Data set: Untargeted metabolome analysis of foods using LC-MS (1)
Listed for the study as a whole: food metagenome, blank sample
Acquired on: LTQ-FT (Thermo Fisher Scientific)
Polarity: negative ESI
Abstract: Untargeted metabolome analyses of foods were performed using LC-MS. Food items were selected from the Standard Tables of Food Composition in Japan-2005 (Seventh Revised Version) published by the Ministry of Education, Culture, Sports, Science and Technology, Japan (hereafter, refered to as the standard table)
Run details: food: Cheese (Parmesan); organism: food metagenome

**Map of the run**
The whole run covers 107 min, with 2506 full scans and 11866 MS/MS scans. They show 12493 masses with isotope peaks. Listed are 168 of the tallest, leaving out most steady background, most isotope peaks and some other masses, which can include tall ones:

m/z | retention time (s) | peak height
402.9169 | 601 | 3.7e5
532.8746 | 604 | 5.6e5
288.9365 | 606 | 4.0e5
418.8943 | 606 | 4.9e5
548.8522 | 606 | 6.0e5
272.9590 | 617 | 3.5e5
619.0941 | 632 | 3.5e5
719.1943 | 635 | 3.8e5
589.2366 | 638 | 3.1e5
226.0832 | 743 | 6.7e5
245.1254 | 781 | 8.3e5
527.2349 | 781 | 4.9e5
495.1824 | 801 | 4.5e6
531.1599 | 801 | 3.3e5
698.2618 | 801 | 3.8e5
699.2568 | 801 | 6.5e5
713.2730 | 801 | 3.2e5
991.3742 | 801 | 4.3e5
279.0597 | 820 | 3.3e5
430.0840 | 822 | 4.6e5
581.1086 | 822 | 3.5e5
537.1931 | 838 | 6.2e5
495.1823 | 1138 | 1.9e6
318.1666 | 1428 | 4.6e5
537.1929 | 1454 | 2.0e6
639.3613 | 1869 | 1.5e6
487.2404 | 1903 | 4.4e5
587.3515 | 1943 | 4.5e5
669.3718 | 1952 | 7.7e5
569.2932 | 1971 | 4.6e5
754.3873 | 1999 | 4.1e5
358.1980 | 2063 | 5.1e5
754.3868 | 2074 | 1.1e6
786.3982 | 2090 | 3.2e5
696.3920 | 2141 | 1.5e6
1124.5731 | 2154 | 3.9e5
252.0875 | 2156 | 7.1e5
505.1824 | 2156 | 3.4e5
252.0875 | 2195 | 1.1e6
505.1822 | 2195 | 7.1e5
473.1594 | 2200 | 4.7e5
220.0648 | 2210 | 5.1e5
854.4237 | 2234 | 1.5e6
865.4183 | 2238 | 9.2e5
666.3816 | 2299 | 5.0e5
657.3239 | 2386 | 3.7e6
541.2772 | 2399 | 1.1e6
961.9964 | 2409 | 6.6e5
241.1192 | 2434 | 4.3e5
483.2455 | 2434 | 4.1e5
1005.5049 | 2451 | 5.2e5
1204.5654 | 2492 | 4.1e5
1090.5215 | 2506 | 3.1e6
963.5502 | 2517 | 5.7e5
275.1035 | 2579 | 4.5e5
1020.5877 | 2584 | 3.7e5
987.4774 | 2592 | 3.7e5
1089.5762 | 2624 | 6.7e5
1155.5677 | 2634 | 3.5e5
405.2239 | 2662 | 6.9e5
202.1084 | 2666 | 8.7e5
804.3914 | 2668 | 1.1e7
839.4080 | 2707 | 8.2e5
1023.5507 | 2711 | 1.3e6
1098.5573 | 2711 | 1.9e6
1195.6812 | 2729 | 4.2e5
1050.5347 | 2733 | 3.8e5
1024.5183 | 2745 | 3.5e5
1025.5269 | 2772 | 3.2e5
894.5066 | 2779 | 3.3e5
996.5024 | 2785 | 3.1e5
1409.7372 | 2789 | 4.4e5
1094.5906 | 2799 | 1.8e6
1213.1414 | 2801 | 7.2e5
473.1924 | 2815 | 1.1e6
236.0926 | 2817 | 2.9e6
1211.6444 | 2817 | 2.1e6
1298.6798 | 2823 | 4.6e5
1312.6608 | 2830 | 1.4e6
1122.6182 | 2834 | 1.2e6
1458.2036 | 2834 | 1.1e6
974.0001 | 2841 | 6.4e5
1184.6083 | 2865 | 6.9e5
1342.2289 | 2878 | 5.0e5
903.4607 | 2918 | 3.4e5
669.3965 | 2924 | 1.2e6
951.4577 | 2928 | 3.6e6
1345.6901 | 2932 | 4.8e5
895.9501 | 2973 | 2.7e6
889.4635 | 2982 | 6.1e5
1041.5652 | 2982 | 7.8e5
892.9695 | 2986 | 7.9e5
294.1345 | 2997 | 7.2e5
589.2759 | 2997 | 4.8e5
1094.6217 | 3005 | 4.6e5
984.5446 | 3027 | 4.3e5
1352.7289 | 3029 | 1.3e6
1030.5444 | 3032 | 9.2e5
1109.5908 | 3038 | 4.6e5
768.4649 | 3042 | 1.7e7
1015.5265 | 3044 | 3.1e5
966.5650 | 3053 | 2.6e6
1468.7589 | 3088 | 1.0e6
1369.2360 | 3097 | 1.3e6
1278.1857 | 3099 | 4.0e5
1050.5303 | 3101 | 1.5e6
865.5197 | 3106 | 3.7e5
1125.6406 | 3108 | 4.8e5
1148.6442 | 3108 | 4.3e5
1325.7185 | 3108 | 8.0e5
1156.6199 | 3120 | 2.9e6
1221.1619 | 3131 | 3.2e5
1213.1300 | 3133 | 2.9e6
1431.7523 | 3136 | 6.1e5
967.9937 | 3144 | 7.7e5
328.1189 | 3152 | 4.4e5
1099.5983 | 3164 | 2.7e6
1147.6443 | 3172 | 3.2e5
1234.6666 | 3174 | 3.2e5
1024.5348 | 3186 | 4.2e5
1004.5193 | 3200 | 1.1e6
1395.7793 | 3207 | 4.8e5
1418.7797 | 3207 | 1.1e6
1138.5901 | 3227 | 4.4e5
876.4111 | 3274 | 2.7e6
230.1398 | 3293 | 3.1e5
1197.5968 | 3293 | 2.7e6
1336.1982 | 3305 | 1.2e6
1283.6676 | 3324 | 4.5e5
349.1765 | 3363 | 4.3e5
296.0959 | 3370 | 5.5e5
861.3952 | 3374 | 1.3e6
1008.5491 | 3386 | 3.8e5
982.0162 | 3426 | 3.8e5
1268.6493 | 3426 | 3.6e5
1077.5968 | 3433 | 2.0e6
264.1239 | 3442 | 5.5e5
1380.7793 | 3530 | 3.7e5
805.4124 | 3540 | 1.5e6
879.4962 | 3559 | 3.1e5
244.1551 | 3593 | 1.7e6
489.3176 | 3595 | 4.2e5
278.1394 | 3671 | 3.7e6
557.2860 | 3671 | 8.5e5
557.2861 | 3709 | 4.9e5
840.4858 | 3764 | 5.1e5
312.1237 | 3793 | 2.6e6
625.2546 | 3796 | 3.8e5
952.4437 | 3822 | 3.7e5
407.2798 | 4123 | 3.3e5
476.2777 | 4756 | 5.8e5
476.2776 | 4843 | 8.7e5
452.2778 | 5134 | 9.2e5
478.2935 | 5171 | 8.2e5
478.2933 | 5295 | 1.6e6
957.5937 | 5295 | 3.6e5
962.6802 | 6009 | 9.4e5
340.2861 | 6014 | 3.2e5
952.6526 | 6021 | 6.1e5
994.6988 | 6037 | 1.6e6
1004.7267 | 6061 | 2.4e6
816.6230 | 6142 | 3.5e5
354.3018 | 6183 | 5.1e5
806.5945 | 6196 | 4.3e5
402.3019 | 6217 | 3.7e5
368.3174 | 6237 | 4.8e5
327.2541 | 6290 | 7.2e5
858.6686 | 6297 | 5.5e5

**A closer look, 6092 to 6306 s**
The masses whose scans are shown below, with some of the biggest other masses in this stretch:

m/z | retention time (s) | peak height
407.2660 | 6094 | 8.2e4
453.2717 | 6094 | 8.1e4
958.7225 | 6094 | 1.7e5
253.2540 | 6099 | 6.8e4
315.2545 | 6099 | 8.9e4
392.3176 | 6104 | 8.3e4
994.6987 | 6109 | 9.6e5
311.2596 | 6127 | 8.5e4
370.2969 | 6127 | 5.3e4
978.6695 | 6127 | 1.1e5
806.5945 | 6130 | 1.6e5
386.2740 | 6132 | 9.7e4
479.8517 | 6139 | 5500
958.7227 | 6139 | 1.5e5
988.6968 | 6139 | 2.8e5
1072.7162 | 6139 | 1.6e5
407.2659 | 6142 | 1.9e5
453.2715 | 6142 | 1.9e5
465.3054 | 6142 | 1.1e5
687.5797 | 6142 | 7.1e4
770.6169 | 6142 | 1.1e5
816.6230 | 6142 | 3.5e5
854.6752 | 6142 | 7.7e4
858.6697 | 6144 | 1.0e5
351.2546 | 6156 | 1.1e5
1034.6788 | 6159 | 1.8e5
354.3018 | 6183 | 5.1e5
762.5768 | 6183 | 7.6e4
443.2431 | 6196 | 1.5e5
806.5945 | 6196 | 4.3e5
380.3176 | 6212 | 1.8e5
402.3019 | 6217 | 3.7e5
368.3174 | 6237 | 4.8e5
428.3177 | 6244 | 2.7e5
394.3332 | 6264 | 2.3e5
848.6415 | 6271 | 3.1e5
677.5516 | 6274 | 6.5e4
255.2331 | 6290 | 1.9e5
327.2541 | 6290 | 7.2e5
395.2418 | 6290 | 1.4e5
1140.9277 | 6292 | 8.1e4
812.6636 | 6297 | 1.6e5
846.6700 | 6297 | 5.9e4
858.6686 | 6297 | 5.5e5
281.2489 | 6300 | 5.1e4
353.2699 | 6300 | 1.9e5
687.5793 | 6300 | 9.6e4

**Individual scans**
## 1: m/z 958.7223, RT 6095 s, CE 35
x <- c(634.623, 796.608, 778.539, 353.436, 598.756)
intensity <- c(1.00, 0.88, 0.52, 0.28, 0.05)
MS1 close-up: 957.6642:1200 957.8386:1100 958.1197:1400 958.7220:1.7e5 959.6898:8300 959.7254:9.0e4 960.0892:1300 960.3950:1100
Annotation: Ion formula probably C53H100NO13-. Estimated probability 0.53.
Peak formulas, by exact mass: 778.539: C40H76NO13-

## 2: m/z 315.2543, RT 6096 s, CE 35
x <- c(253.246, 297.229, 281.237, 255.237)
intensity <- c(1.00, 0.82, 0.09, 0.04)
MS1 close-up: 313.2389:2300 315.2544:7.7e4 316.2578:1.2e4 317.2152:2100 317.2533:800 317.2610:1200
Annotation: Composition C18H35O4-; not identified further. A better scan would help confirm this. Some main peaks are unassigned, so the spectrum may be mixed.

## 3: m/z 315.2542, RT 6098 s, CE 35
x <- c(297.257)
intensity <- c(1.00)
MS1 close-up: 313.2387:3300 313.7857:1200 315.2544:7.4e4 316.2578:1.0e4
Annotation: Ion formula probably C18H35O4-. Some main peaks are unassigned, so the spectrum may be mixed.

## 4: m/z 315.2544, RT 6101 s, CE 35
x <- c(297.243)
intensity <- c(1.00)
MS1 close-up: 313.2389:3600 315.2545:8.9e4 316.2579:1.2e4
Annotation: Likely formula C18H36O4 ([M-H]-, ion C18H35O4-). Estimated probability 0.76.
Candidates for C18H36O4 [M-H]-, with the chance of each: 9,10-Dihydroxystearic acid, CCCCCCCCC(O)C(O)CCCCCCCC(=O)O 0.26 | 9,18-dihydroxyoctadecanoic acid, O=C(O)CCCCCCCC(O)CCCCCCCCCO 0.08 | 10,18-dihydroxyoctadecanoic acid, O=C(O)CCCCCCCCC(O)CCCCCCCCO 0.07 | 12,18-dihydroxyoctadecanoate, O=C(O)CCCCCCCCCCC(O)CCCCCCO 0.04 | something else 0.55
Peak formulas, by exact mass: 297.243: C18H33O3-

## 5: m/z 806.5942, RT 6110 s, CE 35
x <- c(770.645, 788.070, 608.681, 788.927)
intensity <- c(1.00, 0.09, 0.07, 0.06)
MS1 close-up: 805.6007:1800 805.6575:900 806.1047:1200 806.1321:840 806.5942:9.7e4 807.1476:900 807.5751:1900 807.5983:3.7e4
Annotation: Ion formula probably C43H85NO10P-. Some main peaks are unassigned, so the spectrum may be mixed.

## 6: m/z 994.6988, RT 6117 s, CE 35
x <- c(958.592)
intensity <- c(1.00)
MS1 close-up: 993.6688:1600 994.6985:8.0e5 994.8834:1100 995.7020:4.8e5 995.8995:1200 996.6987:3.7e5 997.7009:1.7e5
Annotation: Ion formula probably C53H101ClNO13-. This ion alone may not settle the call. Some main peaks are unassigned, so the spectrum may be mixed.

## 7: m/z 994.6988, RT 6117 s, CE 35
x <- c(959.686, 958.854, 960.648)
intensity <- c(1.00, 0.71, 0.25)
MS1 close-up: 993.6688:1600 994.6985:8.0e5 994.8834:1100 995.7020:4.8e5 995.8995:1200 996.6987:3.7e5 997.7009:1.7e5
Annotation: A weak lead: Hex2Cer 41:1;O2, C53H101NO13, [M+Cl]-. This ion alone may not settle the call. Estimated probability 0.69.
Peak formulas, by exact mass: 960.648: C52H95ClNO12-

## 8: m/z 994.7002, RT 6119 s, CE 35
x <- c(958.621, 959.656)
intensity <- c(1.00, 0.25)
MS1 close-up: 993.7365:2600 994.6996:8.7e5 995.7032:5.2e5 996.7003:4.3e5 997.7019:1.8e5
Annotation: Ion formula probably C53H101ClNO13-. This ion alone may not settle the call. Some main peaks are unassigned, so the spectrum may be mixed.

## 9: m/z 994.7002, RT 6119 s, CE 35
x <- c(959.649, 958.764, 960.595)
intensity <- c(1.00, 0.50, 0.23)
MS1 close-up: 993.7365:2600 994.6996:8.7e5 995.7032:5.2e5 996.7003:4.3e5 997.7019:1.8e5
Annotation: Ion formula probably C53H101ClNO13-. This ion alone may not settle the call.

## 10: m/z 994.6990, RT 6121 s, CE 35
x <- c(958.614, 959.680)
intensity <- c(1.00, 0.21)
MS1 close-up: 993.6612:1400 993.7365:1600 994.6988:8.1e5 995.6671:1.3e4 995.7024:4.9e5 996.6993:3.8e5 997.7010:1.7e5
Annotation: Ion formula probably C53H101ClNO13-. This ion alone may not settle the call. Some main peaks are unassigned, so the spectrum may be mixed.

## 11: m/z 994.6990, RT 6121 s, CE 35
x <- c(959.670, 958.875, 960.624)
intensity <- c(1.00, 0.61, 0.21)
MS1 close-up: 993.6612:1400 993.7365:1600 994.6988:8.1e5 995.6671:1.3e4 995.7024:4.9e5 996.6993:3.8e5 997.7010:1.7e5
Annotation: Ion formula probably C53H101ClNO13-. This ion alone may not settle the call.

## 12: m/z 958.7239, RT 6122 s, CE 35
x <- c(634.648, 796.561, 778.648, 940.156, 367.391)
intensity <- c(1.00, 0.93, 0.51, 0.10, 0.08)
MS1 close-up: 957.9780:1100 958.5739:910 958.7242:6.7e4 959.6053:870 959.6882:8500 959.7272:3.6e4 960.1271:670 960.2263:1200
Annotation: A weak lead: Hex2Cer 41:1;O2, C53H101NO13, [M-H]-. Estimated probability 0.57.
Peak formulas, by exact mass: 634.648: C42H84NO2- | 367.391: C25H51O-

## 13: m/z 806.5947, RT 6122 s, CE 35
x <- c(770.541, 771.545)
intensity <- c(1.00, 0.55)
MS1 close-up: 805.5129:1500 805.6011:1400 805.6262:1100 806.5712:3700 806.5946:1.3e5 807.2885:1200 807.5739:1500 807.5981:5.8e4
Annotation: A weak lead: PC 33:0, C41H82NO8P, [M+CH3COO]-. Estimated probability 0.65.

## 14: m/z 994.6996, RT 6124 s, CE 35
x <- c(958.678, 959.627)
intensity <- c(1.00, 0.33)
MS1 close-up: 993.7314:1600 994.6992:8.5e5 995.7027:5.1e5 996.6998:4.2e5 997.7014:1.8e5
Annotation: A weak lead: Hex2Cer 41:1;O2, C53H101NO13, [M+Cl]-. This ion alone may not settle the call. Estimated probability 0.69.
Peak formulas, by exact mass: 958.678: C53H97ClNO11-

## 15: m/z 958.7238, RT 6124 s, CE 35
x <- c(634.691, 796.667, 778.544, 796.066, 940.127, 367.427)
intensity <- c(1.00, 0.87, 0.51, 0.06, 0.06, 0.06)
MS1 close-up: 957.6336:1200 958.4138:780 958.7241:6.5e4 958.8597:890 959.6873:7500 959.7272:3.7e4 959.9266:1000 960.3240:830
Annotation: Ion formula probably C53H100NO13-. Estimated probability 0.66.
Peak formulas, by exact mass: 796.667: C47H90NO8- | 634.691: C43H88NO-

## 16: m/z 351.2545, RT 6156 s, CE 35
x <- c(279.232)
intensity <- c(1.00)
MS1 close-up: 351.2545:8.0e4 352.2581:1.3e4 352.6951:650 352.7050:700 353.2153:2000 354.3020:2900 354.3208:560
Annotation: Ion formula probably C21H35O4-. Estimated probability 0.89.
Peak formulas, by exact mass: 279.232: C18H31O2-

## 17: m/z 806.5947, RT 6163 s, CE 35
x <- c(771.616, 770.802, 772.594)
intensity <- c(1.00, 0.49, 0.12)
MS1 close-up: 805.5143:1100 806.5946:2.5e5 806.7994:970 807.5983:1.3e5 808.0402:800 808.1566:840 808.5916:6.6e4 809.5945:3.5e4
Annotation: Ion formula probably C43H85NO10P-. Some main peaks are unassigned, so the spectrum may be mixed.

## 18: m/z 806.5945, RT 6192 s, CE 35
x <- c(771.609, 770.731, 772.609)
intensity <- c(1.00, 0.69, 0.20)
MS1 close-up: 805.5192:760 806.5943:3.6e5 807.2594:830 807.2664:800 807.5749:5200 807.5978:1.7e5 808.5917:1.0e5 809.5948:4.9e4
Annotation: Ion formula probably C43H85NO10P-. Some main peaks are unassigned, so the spectrum may be mixed.

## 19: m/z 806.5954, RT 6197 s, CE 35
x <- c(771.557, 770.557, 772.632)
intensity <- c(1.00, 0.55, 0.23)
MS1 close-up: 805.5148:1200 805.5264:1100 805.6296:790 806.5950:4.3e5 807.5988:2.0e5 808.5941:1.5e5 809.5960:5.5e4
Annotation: A weak lead: PC 33:0, C41H82NO8P, [M+CH3COO]-. Estimated probability 0.52.
Peak formulas, by exact mass: 771.557: C43H80O9P-

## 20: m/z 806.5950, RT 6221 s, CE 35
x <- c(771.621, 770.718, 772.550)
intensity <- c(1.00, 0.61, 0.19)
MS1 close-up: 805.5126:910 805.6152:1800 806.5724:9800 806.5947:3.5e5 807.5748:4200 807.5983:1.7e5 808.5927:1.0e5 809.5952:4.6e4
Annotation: Ion formula probably C43H85NO10P-. Some main peaks are unassigned, so the spectrum may be mixed.

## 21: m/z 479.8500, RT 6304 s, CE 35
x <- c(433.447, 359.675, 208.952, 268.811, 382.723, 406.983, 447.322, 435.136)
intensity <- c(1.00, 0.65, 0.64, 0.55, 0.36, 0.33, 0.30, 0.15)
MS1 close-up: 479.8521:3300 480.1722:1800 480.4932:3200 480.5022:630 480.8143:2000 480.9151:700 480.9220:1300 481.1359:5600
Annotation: Reads as inorganic or metal-containing ion. Estimated probability 0.65. The spectrum may be mixed.

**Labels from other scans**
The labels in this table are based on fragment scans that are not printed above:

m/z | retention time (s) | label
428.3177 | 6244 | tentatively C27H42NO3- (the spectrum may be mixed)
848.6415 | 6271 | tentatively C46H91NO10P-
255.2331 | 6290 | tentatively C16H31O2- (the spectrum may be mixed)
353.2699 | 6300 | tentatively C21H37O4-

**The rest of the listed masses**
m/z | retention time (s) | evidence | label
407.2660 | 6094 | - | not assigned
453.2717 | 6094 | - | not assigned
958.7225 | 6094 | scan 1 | tentatively C53H100NO13-
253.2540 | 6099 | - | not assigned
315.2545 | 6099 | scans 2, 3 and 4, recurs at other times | probably C18H36O4 [M-H]- (perhaps background, or a peak's tail)
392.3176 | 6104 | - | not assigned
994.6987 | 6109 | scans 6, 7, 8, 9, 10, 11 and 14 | tentatively Hex2Cer 41:1;O2, C53H101NO13 [M+Cl]-
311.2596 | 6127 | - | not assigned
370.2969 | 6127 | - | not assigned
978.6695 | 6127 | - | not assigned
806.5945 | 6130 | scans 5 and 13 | tentatively PC 33:0, C41H82NO8P [M+CH3COO]-
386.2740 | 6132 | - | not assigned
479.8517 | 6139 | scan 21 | probably an inorganic or metal-containing ion
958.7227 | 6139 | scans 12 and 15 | tentatively Hex2Cer 41:1;O2, C53H101NO13 [M-H]-
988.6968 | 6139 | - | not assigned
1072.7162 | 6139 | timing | probably [M+CF3COO]- of the molecule that gives 958.7227 (tentatively Hex2Cer 41:1;O2)
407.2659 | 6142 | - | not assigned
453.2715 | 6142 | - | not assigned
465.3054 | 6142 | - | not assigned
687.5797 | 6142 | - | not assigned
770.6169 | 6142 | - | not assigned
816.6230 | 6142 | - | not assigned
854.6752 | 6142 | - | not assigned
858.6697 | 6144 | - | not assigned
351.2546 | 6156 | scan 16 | tentatively C21H35O4-
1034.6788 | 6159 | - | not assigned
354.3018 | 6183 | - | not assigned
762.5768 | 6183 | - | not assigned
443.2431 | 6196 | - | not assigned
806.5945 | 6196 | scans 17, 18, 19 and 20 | tentatively PC 33:0, C41H82NO8P [M+CH3COO]-
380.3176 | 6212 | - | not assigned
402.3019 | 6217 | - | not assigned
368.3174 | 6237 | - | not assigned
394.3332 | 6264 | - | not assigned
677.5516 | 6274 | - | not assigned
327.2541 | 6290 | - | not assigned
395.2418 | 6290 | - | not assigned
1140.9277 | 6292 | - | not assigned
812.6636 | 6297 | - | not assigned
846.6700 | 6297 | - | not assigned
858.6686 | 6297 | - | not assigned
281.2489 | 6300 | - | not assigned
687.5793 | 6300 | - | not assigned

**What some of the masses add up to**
- At 6139 s, 2 masses probably come from one molecule, tentatively Hex2Cer 41:1;O2 (C53H101NO13): 958.7227 [M-H]- and 1072.7162 [M+CF3COO]-.